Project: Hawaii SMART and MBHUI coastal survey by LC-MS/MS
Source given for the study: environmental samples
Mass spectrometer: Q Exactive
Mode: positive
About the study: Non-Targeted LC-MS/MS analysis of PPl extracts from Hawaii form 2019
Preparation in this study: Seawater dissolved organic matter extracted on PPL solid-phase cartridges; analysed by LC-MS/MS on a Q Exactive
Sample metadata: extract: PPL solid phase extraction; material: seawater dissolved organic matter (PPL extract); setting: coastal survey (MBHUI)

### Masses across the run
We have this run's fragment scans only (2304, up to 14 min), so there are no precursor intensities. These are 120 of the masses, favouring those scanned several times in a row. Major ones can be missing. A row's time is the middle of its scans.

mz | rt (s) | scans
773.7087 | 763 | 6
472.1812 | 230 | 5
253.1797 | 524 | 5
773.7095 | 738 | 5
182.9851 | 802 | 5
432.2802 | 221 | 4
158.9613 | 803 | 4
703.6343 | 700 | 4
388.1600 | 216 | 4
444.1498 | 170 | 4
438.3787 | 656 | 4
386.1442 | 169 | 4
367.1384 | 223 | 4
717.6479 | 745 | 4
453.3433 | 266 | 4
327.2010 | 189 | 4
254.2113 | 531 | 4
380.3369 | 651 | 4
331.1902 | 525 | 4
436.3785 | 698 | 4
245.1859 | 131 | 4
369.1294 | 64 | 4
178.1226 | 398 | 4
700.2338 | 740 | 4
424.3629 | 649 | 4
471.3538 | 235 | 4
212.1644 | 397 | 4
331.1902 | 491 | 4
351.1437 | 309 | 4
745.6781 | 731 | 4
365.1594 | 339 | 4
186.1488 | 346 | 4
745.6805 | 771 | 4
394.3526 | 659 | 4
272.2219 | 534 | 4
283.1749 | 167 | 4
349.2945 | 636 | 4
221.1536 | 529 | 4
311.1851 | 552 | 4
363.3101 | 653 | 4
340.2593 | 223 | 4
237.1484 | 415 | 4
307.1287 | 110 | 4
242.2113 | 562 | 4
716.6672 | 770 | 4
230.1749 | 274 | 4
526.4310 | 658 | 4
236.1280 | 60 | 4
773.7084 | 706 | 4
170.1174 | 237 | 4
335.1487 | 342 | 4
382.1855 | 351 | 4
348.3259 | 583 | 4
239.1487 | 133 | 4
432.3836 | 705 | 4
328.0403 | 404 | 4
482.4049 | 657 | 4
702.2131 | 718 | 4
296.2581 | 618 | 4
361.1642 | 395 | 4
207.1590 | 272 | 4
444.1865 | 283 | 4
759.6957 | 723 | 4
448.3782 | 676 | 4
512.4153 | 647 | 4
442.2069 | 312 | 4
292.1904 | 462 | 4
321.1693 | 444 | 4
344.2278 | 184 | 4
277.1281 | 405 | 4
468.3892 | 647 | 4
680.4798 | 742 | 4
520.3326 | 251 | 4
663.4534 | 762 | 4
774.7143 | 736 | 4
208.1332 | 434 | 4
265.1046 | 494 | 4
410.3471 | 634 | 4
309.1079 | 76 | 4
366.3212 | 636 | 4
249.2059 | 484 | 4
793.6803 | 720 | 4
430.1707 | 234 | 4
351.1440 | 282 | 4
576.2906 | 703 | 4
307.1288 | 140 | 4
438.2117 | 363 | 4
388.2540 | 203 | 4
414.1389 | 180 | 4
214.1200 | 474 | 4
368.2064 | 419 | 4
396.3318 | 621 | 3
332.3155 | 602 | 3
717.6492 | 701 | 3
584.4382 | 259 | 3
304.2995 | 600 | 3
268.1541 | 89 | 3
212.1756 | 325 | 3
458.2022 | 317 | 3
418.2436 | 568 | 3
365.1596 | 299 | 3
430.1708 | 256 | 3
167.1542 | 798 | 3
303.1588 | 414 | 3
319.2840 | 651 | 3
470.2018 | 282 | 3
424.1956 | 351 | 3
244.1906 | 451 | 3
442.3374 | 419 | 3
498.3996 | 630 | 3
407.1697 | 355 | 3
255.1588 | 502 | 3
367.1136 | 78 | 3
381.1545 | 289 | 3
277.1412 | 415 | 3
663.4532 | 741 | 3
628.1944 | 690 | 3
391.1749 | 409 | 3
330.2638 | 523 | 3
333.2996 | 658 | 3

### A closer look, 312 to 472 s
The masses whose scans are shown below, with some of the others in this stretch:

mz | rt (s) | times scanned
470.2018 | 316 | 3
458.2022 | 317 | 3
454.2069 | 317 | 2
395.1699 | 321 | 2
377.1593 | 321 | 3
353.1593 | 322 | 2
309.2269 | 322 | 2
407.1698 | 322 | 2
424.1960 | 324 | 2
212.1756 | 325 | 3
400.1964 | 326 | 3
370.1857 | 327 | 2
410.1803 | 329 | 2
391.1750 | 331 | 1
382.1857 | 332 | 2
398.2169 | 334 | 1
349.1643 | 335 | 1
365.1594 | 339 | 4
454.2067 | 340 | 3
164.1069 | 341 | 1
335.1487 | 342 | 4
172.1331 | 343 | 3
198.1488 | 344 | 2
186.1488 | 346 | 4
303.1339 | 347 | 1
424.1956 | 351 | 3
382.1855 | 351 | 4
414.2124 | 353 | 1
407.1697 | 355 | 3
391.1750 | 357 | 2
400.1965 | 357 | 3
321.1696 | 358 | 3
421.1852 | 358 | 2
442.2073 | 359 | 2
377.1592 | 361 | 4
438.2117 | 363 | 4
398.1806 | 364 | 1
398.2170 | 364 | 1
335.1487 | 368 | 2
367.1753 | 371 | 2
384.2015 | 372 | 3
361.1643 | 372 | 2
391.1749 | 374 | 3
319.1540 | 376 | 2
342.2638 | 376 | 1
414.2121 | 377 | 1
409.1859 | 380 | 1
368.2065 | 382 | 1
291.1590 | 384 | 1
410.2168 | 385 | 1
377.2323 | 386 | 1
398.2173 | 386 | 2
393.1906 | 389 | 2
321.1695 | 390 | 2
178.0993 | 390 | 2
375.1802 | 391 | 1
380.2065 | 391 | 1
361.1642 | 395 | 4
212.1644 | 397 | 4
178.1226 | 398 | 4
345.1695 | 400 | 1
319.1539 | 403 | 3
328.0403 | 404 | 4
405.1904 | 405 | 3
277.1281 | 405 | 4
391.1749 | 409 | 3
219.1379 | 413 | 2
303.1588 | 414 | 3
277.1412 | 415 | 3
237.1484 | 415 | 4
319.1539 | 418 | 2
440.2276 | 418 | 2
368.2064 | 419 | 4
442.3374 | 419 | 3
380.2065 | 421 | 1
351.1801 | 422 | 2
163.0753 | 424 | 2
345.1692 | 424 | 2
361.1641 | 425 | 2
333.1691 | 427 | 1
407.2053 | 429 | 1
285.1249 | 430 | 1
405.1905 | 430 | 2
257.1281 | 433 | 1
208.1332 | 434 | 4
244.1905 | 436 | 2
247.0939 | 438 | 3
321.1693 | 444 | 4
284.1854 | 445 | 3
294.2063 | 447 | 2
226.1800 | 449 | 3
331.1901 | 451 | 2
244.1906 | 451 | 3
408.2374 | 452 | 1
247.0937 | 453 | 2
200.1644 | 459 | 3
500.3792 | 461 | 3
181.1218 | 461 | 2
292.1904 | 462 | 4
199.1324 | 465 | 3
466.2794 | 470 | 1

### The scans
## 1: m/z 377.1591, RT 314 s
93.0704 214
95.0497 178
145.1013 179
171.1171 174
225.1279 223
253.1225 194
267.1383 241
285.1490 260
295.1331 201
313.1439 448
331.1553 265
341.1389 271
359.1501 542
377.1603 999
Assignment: The ion is C20H25O7+.
Peak formulas, by exact mass: 377.1603 C20H25O7+ (precursor); 359.1501 C20H23O6+ (loss of H2O); 341.1389 C20H21O5+ (loss of 2 H2O); 331.1553 C19H23O5+ (loss of CH2O2); 313.1439 C19H21O4+ (loss of CH2O2 + H2O); 295.1331 C19H19O3+; 285.1490 C18H21O3+ (loss of C2H4O4); 267.1383 C18H19O2+; 253.1225 C17H17O2+; 225.1279 C16H17O+; 171.1171 C13H15+; 145.1013 C11H13+; 95.0497 C6H7O+; 93.0704 C7H9+

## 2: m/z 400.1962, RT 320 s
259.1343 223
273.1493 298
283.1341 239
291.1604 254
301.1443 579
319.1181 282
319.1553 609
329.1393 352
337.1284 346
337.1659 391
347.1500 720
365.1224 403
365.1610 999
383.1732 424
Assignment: Likely formula C19H26O8 ([M+NH4]+, ion C19H30NO8+).
Peak formulas, by exact mass: 365.1610 C19H25O7+ (loss of H2O + NH3); 347.1500 C19H23O6+ (loss of 2 H2O + NH3); 337.1659 C18H25O6+ (loss of CH5NO2); 337.1284 C17H21O7+; 329.1393 C19H21O5+; 319.1553 C18H23O5+; 319.1181 C17H19O6+; 301.1443 C18H21O4+; 291.1604 C17H23O4+; 283.1341 C18H19O3+; 273.1493 C17H21O3+; 259.1343 C16H19O3+

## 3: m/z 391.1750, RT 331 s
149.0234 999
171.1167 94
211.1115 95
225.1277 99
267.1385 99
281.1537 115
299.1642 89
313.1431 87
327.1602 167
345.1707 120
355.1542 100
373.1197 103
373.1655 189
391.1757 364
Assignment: Likely formula C21H26O7 ([M+H]+, ion C21H27O7+).
Chance of each structure for C21H26O7 [M+H]+: Salvinorin B, COC(=O)C1CC(O)C(=O)C2C1(C)CCC1C(=O)OC(c3ccoc3)CC12C 0.24; C=C1CC23CC1(O)CCC2C12C=COC(O1)C(C)(C(=O)OC)C2C3C(=O)OC 0.10; CCOC(=O)C1CC(O)CC2C1C1CC3(OC(c4ccoc4)CC23C)C(=O)O1 0.06; other 0.60
Peak formulas, by exact mass: 391.1757 C21H27O7+ (precursor); 373.1655 C21H25O6+ (loss of H2O); 355.1542 C21H23O5+ (loss of 2 H2O); 345.1707 C20H25O5+ (loss of CH2O2); 327.1602 C20H23O4+ (loss of CH2O2 + H2O); 299.1642 C19H23O3+ (loss of C2H4O4); 281.1537 C19H21O2+; 267.1385 C18H19O2+; 225.1277 C16H17O+; 211.1115 C15H15O+; 171.1167 C13H15+; 149.0234 C8H5O3+

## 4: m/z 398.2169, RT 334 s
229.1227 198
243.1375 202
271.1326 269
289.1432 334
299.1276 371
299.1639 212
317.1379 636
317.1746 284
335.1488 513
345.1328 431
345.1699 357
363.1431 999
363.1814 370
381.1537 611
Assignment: Likely formula C20H28O7 ([M+NH4]+, ion C20H32NO7+).

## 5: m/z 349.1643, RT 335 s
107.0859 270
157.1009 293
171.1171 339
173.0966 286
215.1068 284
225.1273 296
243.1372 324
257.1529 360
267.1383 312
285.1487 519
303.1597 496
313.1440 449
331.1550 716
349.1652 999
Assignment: The ion is C19H25O6+.
Peak formulas, by exact mass: 349.1652 C19H25O6+ (precursor); 331.1550 C19H23O5+ (loss of H2O); 313.1440 C19H21O4+ (loss of 2 H2O); 303.1597 C18H23O4+ (loss of CH2O2); 285.1487 C18H21O3+ (loss of CH2O2 + H2O); 267.1383 C18H19O2+; 225.1273 C16H17O+; 215.1068 C14H15O2+; 173.0966 C12H13O+; 171.1171 C13H15+; 157.1009 C12H13+; 107.0859 C8H11+

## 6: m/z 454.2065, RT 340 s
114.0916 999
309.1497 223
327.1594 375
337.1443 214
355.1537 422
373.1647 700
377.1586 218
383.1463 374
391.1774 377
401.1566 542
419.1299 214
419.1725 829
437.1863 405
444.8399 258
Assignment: The ion is C22H32NO9+.
Peak formulas, by exact mass: 391.1774 C21H27O7+ (loss of CH5NO2); 373.1647 C21H25O6+; 337.1443 C21H21O4+; 327.1594 C20H23O4+; 309.1497 C20H21O3+

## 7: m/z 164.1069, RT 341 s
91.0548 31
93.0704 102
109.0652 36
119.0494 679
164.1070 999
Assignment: The ion is C10H14NO+.
Peak formulas, by exact mass: 164.1070 C10H14NO+ (precursor); 119.0494 C8H7O+ (loss of C2H7N); 109.0652 C7H9O+ (loss of C3H5N); 93.0704 C7H9+ (loss of C3H5NO); 91.0548 C7H7+ (loss of C3H7NO)

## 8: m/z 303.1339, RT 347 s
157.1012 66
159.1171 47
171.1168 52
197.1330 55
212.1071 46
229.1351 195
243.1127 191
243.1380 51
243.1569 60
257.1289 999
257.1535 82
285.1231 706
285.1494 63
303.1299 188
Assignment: Likely formula C16H18N2O4 ([M+H]+, ion C16H19N2O4+).
Peak formulas, by exact mass: 257.1289 C15H17N2O2+ (loss of CH2O2); 243.1127 C14H15N2O2+ (loss of C2H4O2); 229.1351 C14H17N2O+ (loss of C2H2O3); 212.1071 C14H14NO+ (loss of C2H5NO3); 197.1330 C15H17+; 171.1168 C13H15+; 159.1171 C12H15+; 157.1012 C12H13+

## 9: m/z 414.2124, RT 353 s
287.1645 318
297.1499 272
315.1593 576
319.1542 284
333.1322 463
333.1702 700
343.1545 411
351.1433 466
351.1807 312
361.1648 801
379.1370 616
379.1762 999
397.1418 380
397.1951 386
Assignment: Likely formula C20H28O8 ([M+NH4]+, ion C20H32NO8+).
Peak formulas, by exact mass: 379.1762 C20H27O7+ (loss of H2O + NH3); 361.1648 C20H25O6+ (loss of 2 H2O + NH3); 351.1807 C19H27O6+ (loss of CH5NO2); 343.1545 C20H23O5+; 333.1702 C19H25O5+; 319.1542 C18H23O5+; 315.1593 C19H23O4+; 297.1499 C19H21O3+; 287.1645 C18H23O3+

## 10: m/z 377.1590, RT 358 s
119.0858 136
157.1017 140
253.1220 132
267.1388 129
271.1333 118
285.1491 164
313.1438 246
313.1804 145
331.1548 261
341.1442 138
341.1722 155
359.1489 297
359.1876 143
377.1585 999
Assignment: The ion is C20H25O7+.
Peak formulas, by exact mass: 377.1585 C20H25O7+ (precursor); 359.1489 C20H23O6+ (loss of H2O); 331.1548 C19H23O5+ (loss of CH2O2); 313.1438 C19H21O4+ (loss of CH2O2 + H2O); 285.1491 C18H21O3+ (loss of C2H4O4); 271.1333 C17H19O3+; 267.1388 C18H19O2+; 157.1017 C12H13+; 119.0858 C9H11+

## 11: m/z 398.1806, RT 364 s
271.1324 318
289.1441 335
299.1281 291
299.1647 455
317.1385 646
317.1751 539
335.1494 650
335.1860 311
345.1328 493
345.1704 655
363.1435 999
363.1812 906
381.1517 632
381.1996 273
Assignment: Likely formula C19H24O8 ([M+NH4]+, ion C19H28NO8+).
Peak formulas, by exact mass: 335.1494 C18H23O6+ (loss of CH5NO2); 317.1385 C18H21O5+; 299.1281 C18H19O4+; 289.1441 C17H21O4+

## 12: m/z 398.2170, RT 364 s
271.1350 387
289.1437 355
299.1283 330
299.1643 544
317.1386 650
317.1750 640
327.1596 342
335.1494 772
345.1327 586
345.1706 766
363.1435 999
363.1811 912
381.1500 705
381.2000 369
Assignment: Likely formula C20H28O7 ([M+NH4]+, ion C20H32NO7+).
Peak formulas, by exact mass: 363.1811 C20H27O6+ (loss of H2O + NH3); 345.1706 C20H25O5+ (loss of 2 H2O + NH3); 335.1494 C18H23O6+; 327.1596 C20H23O4+; 317.1750 C19H25O4+; 317.1386 C18H21O5+; 299.1643 C19H23O3+; 299.1283 C18H19O4+; 289.1437 C17H21O4+

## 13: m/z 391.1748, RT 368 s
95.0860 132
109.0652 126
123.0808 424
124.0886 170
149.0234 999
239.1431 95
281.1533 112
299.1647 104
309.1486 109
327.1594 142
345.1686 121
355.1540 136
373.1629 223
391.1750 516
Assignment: The ion is C21H27O7+.
Peak formulas, by exact mass: 391.1750 C21H27O7+ (precursor); 355.1540 C21H23O5+ (loss of 2 H2O); 327.1594 C20H23O4+ (loss of CH2O2 + H2O); 309.1486 C20H21O3+; 299.1647 C19H23O3+ (loss of C2H4O4); 239.1431 C17H19O+; 149.0234 C8H5O3+; 123.0808 C8H11O+; 109.0652 C7H9O+; 95.0860 C7H11+

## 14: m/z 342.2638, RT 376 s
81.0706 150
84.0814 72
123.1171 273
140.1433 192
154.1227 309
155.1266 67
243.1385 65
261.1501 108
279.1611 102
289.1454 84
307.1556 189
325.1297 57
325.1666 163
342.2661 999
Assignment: The ion is C19H36NO4+.
Peak formulas, by exact mass: 342.2661 C19H36NO4+ (precursor); 154.1227 C9H16NO+; 140.1433 C9H18N+; 123.1171 C9H15+; 84.0814 C5H10N+; 81.0706 C6H9+

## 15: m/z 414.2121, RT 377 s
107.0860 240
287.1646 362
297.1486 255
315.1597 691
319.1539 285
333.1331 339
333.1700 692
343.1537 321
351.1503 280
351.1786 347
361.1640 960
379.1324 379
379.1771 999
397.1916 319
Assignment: Likely formula C20H28O8 ([M+NH4]+, ion C20H32NO8+).
Peak formulas, by exact mass: 379.1771 C20H27O7+ (loss of H2O + NH3); 333.1700 C19H25O5+; 319.1539 C18H23O5+; 315.1597 C19H23O4+; 297.1486 C19H21O3+; 287.1646 C18H23O3+; 107.0860 C8H11+

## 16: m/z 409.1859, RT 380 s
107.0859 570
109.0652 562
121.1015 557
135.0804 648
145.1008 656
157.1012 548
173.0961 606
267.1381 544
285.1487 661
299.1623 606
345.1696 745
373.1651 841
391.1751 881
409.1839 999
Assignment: Likely formula C21H28O8 ([M+H]+, ion C21H29O8+).
Peak formulas, by exact mass: 409.1839 C21H29O8+ (precursor); 391.1751 C21H27O7+ (loss of H2O); 373.1651 C21H25O6+ (loss of 2 H2O); 345.1696 C20H25O5+ (loss of CH2O2 + H2O); 285.1487 C18H21O3+; 267.1381 C18H19O2+; 173.0961 C12H13O+; 157.1012 C12H13+; 145.1008 C11H13+; 135.0804 C9H11O+; 121.1015 C9H13+; 109.0652 C7H9O+; 107.0859 C8H11+

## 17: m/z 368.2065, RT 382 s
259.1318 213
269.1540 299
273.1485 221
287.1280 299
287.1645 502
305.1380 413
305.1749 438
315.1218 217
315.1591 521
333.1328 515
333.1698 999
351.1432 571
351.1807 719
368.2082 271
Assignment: Likely formula C19H26O6 ([M+NH4]+, ion C19H30NO6+).
Peak formulas, by exact mass: 368.2082 C19H30NO6+ (precursor); 351.1807 C19H27O6+ (loss of NH3); 333.1698 C19H25O5+ (loss of H2O + NH3); 315.1591 C19H23O4+ (loss of 2 H2O + NH3); 305.1749 C18H25O4+ (loss of CH5NO2); 287.1645 C18H23O3+; 287.1280 C17H19O4+; 273.1485 C17H21O3+; 269.1540 C18H21O2+

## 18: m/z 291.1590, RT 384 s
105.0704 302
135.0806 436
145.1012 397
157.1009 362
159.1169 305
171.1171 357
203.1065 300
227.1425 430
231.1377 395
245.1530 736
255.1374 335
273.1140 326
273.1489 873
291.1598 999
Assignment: The ion is C17H23O4+.
Peak formulas, by exact mass: 291.1598 C17H23O4+ (precursor); 273.1489 C17H21O3+ (loss of H2O); 231.1377 C15H19O2+ (loss of C2H4O2); 203.1065 C13H15O2+ (loss of C4H8O2); 171.1171 C13H15+; 159.1169 C12H15+; 157.1009 C12H13+; 145.1012 C11H13+; 135.0806 C9H11O+; 105.0704 C8H9+

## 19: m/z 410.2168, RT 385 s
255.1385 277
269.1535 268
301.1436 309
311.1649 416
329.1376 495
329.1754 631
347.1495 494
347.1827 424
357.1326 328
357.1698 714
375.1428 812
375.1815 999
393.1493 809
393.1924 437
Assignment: Likely formula C21H28O7 ([M+NH4]+, ion C21H32NO7+).
Peak formulas, by exact mass: 393.1924 C21H29O7+ (loss of NH3); 375.1815 C21H27O6+ (loss of H2O + NH3); 357.1698 C21H25O5+ (loss of 2 H2O + NH3); 347.1495 C19H23O6+; 329.1754 C20H25O4+; 311.1649 C20H23O3+; 301.1436 C18H21O4+; 269.1535 C18H21O2+

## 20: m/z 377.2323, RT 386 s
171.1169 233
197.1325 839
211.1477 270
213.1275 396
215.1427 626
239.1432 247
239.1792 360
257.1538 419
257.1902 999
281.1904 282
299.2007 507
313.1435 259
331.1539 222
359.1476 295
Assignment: Likely formula C22H32O5 ([M+H]+, ion C22H33O5+).
Peak formulas, by exact mass: 299.2007 C20H27O2+ (loss of C2H6O3); 281.1904 C20H25O+; 257.1902 C18H25O+; 257.1538 C17H21O2+; 239.1792 C18H23+; 215.1427 C15H19O+; 213.1275 C15H17O+; 211.1477 C16H19+; 197.1325 C15H17+; 171.1169 C13H15+

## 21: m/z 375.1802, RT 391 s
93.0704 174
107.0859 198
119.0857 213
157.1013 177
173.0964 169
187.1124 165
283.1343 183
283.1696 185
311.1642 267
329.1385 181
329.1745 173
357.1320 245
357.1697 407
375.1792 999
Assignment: The ion is C21H27O6+.
Peak formulas, by exact mass: 375.1792 C21H27O6+ (precursor); 357.1697 C21H25O5+ (loss of H2O); 329.1385 C19H21O5+ (loss of C2H6O); 311.1642 C20H23O3+ (loss of CH2O2 + H2O); 283.1696 C19H23O2+ (loss of C2H4O4); 283.1343 C18H19O3+ (loss of C3H8O3); 187.1124 C13H15O+; 173.0964 C12H13O+; 157.1013 C12H13+; 119.0857 C9H11+; 107.0859 C8H11+; 93.0704 C7H9+

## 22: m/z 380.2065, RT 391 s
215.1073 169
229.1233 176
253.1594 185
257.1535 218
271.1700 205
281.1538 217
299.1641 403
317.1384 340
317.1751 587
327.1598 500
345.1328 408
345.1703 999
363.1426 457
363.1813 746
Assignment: The ion is C20H30NO6+.
Peak formulas, by exact mass: 363.1813 C20H27O6+ (loss of NH3); 345.1703 C20H25O5+ (loss of H2O + NH3); 327.1598 C20H23O4+ (loss of 2 H2O + NH3); 317.1751 C19H25O4+ (loss of CH5NO2); 317.1384 C18H21O5+; 299.1641 C19H23O3+; 281.1538 C19H21O2+; 271.1700 C18H23O2+; 257.1535 C17H21O2+; 253.1594 C18H21O+; 229.1233 C15H17O2+; 215.1073 C14H15O2+

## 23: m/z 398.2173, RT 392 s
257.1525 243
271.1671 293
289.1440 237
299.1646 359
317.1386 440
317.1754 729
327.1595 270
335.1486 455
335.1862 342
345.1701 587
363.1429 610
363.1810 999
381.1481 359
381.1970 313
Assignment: Likely formula C20H28O7 ([M+NH4]+, ion C20H32NO7+).
Peak formulas, by exact mass: 363.1810 C20H27O6+ (loss of H2O + NH3); 345.1701 C20H25O5+ (loss of 2 H2O + NH3); 335.1862 C19H27O5+ (loss of CH5NO2); 327.1595 C20H23O4+; 317.1754 C19H25O4+; 317.1386 C18H21O5+; 299.1646 C19H23O3+; 289.1440 C17H21O4+

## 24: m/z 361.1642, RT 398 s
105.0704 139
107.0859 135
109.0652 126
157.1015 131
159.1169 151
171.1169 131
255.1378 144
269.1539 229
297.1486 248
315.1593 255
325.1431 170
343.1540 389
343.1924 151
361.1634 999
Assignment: The ion is C20H25O6+.
Peak formulas, by exact mass: 361.1634 C20H25O6+ (precursor); 343.1540 C20H23O5+ (loss of H2O); 315.1593 C19H23O4+ (loss of CH2O2); 297.1486 C19H21O3+ (loss of CH2O2 + H2O); 269.1539 C18H21O2+ (loss of C2H4O4); 255.1378 C17H19O2+; 171.1169 C13H15+; 159.1169 C12H15+; 157.1015 C12H13+; 109.0652 C7H9O+; 107.0859 C8H11+; 105.0704 C8H9+

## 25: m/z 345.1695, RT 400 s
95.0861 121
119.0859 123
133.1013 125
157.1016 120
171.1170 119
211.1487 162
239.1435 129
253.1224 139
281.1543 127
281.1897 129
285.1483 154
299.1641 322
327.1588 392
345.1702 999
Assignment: The ion is C20H25O5+.
Peak formulas, by exact mass: 345.1702 C20H25O5+ (precursor); 299.1641 C19H23O3+ (loss of CH2O2); 285.1483 C18H21O3+ (loss of C2H4O2); 281.1543 C19H21O2+ (loss of CH2O2 + H2O); 253.1224 C17H17O2+ (loss of C3H8O3); 239.1435 C17H19O+; 211.1487 C16H19+; 171.1170 C13H15+; 157.1016 C12H13+; 133.1013 C10H13+; 119.0859 C9H11+; 95.0861 C7H11+

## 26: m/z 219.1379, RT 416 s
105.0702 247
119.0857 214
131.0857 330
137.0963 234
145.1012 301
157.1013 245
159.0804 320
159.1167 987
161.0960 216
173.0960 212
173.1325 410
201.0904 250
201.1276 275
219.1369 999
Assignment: Mass differences fit H2O to 201.1276, CH2O2 to 173.1325, C2H6O to 173.0960, C2H4O2 to 159.1167. Low-mass fragments fit 173.1325 C13H17+, 159.0804 C11H11O+, 157.1013 C12H13+, 145.1012 C11H13+, 137.0963 C9H13O+, 131.0857 C10H11+, 119.0857 C9H11+, 105.0702 C8H9+. Formula: undetermined. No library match.

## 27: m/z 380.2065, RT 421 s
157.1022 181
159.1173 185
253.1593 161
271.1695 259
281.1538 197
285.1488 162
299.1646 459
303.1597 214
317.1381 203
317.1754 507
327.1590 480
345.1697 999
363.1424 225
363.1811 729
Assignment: The ion is C20H30NO6+.
Peak formulas, by exact mass: 363.1811 C20H27O6+ (loss of NH3); 345.1697 C20H25O5+ (loss of H2O + NH3); 327.1590 C20H23O4+ (loss of 2 H2O + NH3); 317.1754 C19H25O4+ (loss of CH5NO2); 303.1597 C18H23O4+ (loss of C2H7NO2); 299.1646 C19H23O3+; 285.1488 C18H21O3+; 281.1538 C19H21O2+; 271.1695 C18H23O2+; 253.1593 C18H21O+; 159.1173 C12H15+; 157.1022 C12H13+

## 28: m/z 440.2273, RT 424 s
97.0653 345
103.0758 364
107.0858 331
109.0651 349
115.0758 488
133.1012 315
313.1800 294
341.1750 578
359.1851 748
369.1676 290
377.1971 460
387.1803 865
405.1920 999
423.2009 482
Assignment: Likely formula C22H30O8 ([M+NH4]+, ion C22H34NO8+).
Peak formulas, by exact mass: 405.1920 C22H29O7+ (loss of H2O + NH3); 387.1803 C22H27O6+ (loss of 2 H2O + NH3); 377.1971 C21H29O6+ (loss of CH5NO2); 341.1750 C21H25O4+; 313.1800 C20H25O3+; 133.1012 C10H13+; 115.0758 C6H11O2+; 109.0651 C7H9O+; 107.0858 C8H11+; 103.0758 C5H11O2+; 97.0653 C6H9O+

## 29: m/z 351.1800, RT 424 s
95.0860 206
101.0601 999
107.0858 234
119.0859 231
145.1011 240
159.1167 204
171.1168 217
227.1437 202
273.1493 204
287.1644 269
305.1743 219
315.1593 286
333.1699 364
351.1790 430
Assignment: Likely formula C19H26O6 ([M+H]+, ion C19H27O6+).
Peak formulas, by exact mass: 351.1790 C19H27O6+ (precursor); 333.1699 C19H25O5+ (loss of H2O); 315.1593 C19H23O4+ (loss of 2 H2O); 287.1644 C18H23O3+ (loss of CH2O2 + H2O); 273.1493 C17H21O3+ (loss of C2H6O3); 227.1437 C16H19O+; 171.1168 C13H15+; 159.1167 C12H15+; 145.1011 C11H13+; 119.0859 C9H11+; 107.0858 C8H11+; 101.0601 C5H9O2+; 95.0860 C7H11+

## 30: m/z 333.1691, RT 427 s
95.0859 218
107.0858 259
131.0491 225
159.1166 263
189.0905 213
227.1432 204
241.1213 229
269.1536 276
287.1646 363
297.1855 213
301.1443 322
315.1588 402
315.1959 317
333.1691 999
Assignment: The ion is C19H25O5+.
Peak formulas, by exact mass: 333.1691 C19H25O5+ (precursor); 301.1443 C18H21O4+ (loss of CH4O); 287.1646 C18H23O3+ (loss of CH2O2); 269.1536 C18H21O2+ (loss of CH2O2 + H2O); 227.1432 C16H19O+; 189.0905 C12H13O2+; 159.1166 C12H15+; 131.0491 C9H7O+; 107.0858 C8H11+; 95.0859 C7H11+

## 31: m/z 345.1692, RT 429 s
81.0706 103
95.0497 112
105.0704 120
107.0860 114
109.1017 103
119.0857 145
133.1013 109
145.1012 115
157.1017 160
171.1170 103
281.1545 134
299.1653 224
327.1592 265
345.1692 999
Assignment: The ion is C20H25O5+.
Peak formulas, by exact mass: 345.1692 C20H25O5+ (precursor); 327.1592 C20H23O4+ (loss of H2O); 299.1653 C19H23O3+ (loss of CH2O2); 281.1545 C19H21O2+ (loss of CH2O2 + H2O); 171.1170 C13H15+; 157.1017 C12H13+; 145.1012 C11H13+; 133.1013 C10H13+; 119.0857 C9H11+; 109.1017 C8H13+; 107.0860 C8H11+; 105.0704 C8H9+; 95.0497 C6H7O+; 81.0706 C6H9+

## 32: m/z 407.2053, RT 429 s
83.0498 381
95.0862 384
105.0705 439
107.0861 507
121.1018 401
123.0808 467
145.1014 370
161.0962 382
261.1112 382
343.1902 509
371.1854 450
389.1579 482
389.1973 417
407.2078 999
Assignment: Ion formula probably C22H31O7+.
Peak formulas, by exact mass: 407.2078 C22H31O7+ (precursor); 389.1973 C22H29O6+ (loss of H2O); 371.1854 C22H27O5+ (loss of 2 H2O); 161.0962 C11H13O+; 145.1014 C11H13+; 123.0808 C8H11O+; 121.1018 C9H13+; 107.0861 C8H11+; 105.0705 C8H9+; 95.0862 C7H11+; 83.0498 C5H7O+

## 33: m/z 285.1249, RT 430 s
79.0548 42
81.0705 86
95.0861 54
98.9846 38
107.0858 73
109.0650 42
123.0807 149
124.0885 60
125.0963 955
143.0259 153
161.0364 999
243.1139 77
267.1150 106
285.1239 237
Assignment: Ion formula probably C16H17N2O3+.

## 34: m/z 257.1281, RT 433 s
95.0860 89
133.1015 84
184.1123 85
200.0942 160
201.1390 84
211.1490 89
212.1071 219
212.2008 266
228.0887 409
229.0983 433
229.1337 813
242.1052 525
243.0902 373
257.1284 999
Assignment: The ion is C15H17N2O2+.
Peak formulas, by exact mass: 257.1284 C15H17N2O2+ (precursor); 242.1052 C14H14N2O2+•; 229.1337 C14H17N2O+ (loss of CO); 229.0983 C13H13N2O2+ (loss of C2H4); 212.1071 C14H14NO+ (loss of CH3NO); 201.1390 C13H17N2+ (loss of C2O2); 200.0942 C12H12N2O+•; 184.1123 C13H14N+ (loss of C2H3NO2); 133.1015 C10H13+; 95.0860 C7H11+

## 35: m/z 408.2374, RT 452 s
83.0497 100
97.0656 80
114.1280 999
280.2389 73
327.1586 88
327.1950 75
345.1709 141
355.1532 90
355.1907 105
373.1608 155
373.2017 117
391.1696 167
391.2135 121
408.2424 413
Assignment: Ion formula probably C22H34NO6+.
Peak formulas, by exact mass: 408.2424 C22H34NO6+ (precursor); 391.2135 C22H31O6+ (loss of NH3); 373.2017 C22H29O5+ (loss of H2O + NH3); 355.1907 C22H27O4+ (loss of 2 H2O + NH3); 345.1709 C20H25O5+; 97.0656 C6H9O+; 83.0497 C5H7O+

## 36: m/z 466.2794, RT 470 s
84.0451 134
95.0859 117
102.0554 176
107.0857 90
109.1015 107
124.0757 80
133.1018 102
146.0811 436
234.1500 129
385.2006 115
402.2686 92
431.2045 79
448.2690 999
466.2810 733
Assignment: Likely formula C25H39NO7 ([M+H]+, ion C25H40NO7+).
Peak formulas, by exact mass: 466.2810 C25H40NO7+ (precursor); 234.1500 C14H20NO2+; 146.0811 C6H12NO3+; 133.1018 C10H13+; 124.0757 C7H10NO+; 109.1015 C8H13+; 107.0857 C8H11+; 102.0554 C4H8NO2+; 95.0859 C7H11+; 84.0451 C4H6NO+

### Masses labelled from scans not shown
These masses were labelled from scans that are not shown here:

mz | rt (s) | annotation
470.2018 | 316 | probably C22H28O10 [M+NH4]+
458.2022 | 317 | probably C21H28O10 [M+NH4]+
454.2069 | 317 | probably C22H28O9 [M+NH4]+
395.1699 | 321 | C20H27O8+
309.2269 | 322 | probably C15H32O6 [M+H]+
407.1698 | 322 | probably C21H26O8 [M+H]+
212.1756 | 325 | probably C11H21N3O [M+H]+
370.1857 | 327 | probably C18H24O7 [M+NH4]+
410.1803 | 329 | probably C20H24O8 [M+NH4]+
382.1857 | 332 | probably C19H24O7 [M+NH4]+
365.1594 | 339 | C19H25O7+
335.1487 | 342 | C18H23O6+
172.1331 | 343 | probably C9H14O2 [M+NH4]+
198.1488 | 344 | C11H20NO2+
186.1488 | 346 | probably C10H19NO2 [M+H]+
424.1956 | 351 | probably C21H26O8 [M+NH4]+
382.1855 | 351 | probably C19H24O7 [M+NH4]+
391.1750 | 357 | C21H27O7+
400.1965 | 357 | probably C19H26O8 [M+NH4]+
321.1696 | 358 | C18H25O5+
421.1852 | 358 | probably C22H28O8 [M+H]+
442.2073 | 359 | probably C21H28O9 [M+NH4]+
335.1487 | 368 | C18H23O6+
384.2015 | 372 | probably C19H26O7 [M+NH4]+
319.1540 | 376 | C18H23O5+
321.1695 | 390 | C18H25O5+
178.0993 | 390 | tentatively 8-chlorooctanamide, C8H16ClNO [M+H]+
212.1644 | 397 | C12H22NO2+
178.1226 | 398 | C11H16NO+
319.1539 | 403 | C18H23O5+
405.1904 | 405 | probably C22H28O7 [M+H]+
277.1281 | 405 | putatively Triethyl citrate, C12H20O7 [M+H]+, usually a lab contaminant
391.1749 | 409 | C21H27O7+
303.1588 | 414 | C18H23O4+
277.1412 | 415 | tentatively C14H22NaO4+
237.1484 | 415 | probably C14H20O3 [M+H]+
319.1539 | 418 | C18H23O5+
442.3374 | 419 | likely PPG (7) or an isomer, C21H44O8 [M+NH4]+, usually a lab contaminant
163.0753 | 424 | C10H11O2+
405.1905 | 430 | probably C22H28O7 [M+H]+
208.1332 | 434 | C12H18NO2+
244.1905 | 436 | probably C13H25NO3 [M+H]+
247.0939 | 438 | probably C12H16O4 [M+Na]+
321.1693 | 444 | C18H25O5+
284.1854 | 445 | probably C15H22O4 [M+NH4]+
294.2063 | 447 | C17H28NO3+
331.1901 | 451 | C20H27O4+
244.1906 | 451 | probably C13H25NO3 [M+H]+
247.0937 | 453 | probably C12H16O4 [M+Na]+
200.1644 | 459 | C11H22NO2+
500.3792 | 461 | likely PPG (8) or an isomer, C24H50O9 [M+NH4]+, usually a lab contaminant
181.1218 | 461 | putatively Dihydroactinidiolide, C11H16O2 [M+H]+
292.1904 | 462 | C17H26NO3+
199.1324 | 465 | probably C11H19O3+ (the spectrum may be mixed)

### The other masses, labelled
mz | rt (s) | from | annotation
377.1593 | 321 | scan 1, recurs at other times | C20H25O7+ (perhaps background, or a peak's tail)
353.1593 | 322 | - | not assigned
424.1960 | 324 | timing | probably [M+NH4]+ of the molecule that gives 407.1698 (C21H26O8)
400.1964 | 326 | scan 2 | probably C19H26O8 [M+NH4]+
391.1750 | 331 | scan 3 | probably C21H26O7 [M+H]+
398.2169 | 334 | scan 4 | probably C20H28O7 [M+NH4]+
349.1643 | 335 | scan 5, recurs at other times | C19H25O6+ (perhaps background, or a peak's tail)
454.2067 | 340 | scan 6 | C22H32NO9+
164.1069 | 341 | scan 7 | C10H14NO+
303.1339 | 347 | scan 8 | probably C16H18N2O4 [M+H]+
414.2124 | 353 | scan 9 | probably C20H28O8 [M+NH4]+
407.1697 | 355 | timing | probably [M+H]+ of the molecule that gives 424.1956 (C21H26O8)
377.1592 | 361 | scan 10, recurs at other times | C20H25O7+ (perhaps background, or a peak's tail)
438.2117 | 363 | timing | probably [M+NH4]+ of the molecule that gives 421.1852 (C22H28O8)
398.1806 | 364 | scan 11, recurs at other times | probably C19H24O8 [M+NH4]+ (perhaps background, or a peak's tail)
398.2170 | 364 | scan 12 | probably C20H28O7 [M+NH4]+
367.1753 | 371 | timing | probably [M+H]+ of the molecule that gives 384.2015 (C19H26O7)
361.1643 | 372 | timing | probably [M+H-2H2O]+ of the molecule that gives 414.2121 (C20H28O8)
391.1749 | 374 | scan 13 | C21H27O7+
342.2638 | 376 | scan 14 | C19H36NO4+
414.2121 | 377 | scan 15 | probably C20H28O8 [M+NH4]+
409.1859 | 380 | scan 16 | probably C21H28O8 [M+H]+
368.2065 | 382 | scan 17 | probably C19H26O6 [M+NH4]+
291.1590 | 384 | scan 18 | C17H23O4+
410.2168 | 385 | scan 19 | probably C21H28O7 [M+NH4]+
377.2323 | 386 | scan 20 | probably C22H32O5 [M+H]+
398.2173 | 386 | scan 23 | probably C20H28O7 [M+NH4]+
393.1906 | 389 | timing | probably [M+H]+ of the molecule that gives 410.2168 (C21H28O7)
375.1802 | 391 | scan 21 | C21H27O6+
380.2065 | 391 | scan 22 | C20H30NO6+
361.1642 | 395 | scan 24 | C20H25O6+
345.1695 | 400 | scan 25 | C20H25O5+
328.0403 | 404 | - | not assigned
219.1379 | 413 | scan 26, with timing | probably [M+H-H2O]+ of the molecule that gives 237.1484 (C14H20O3)
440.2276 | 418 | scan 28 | probably C22H30O8 [M+NH4]+
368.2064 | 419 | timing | probably [M+NH4]+ of the molecule that gives 351.1801 (C19H26O6)
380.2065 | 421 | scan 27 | C20H30NO6+
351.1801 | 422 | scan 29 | probably C19H26O6 [M+H]+
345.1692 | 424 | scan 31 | C20H25O5+
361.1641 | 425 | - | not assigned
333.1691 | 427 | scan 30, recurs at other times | C19H25O5+ (perhaps background, or a peak's tail)
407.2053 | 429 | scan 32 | tentatively C22H31O7+
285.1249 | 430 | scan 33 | tentatively C16H17N2O3+
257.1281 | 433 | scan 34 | C15H17N2O2+
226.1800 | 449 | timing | probably [M+H-H2O]+ of the molecule that gives 244.1906 (C13H25NO3)
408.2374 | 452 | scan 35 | tentatively C22H34NO6+
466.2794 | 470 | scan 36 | probably C25H39NO7 [M+H]+

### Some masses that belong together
- At 322 s, 2 masses probably come from one molecule, C21H26O8: 407.1698 [M+H]+ and 424.1960 [M+NH4]+.
- At 351 s, 2 masses probably come from one molecule, C21H26O8: 424.1956 [M+NH4]+ and 407.1697 [M+H]+.
- At 358 s, 2 masses probably come from one molecule, C22H28O8: 421.1852 [M+H]+ and 438.2117 [M+NH4]+.
- At 372 s, 2 masses probably come from one molecule, C19H26O7: 384.2015 [M+NH4]+ and 367.1753 [M+H]+.
- At 377 s, 2 masses probably come from one molecule, C20H28O8: 414.2121 [M+NH4]+ and 361.1643 [M+H-2H2O]+.
- At 385 s, 2 masses probably come from one molecule, C21H28O7: 410.2168 [M+NH4]+ and 393.1906 [M+H]+.
- At 415 s, 2 masses probably come from one molecule, C14H20O3: 237.1484 [M+H]+ and 219.1379 [M+H-H2O]+.
- At 422 s, 2 masses probably come from one molecule, C19H26O6: 351.1801 [M+H]+ and 368.2064 [M+NH4]+.
- At 451 s, 2 masses probably come from one molecule, C13H25NO3: 244.1906 [M+H]+ and 226.1800 [M+H-H2O]+.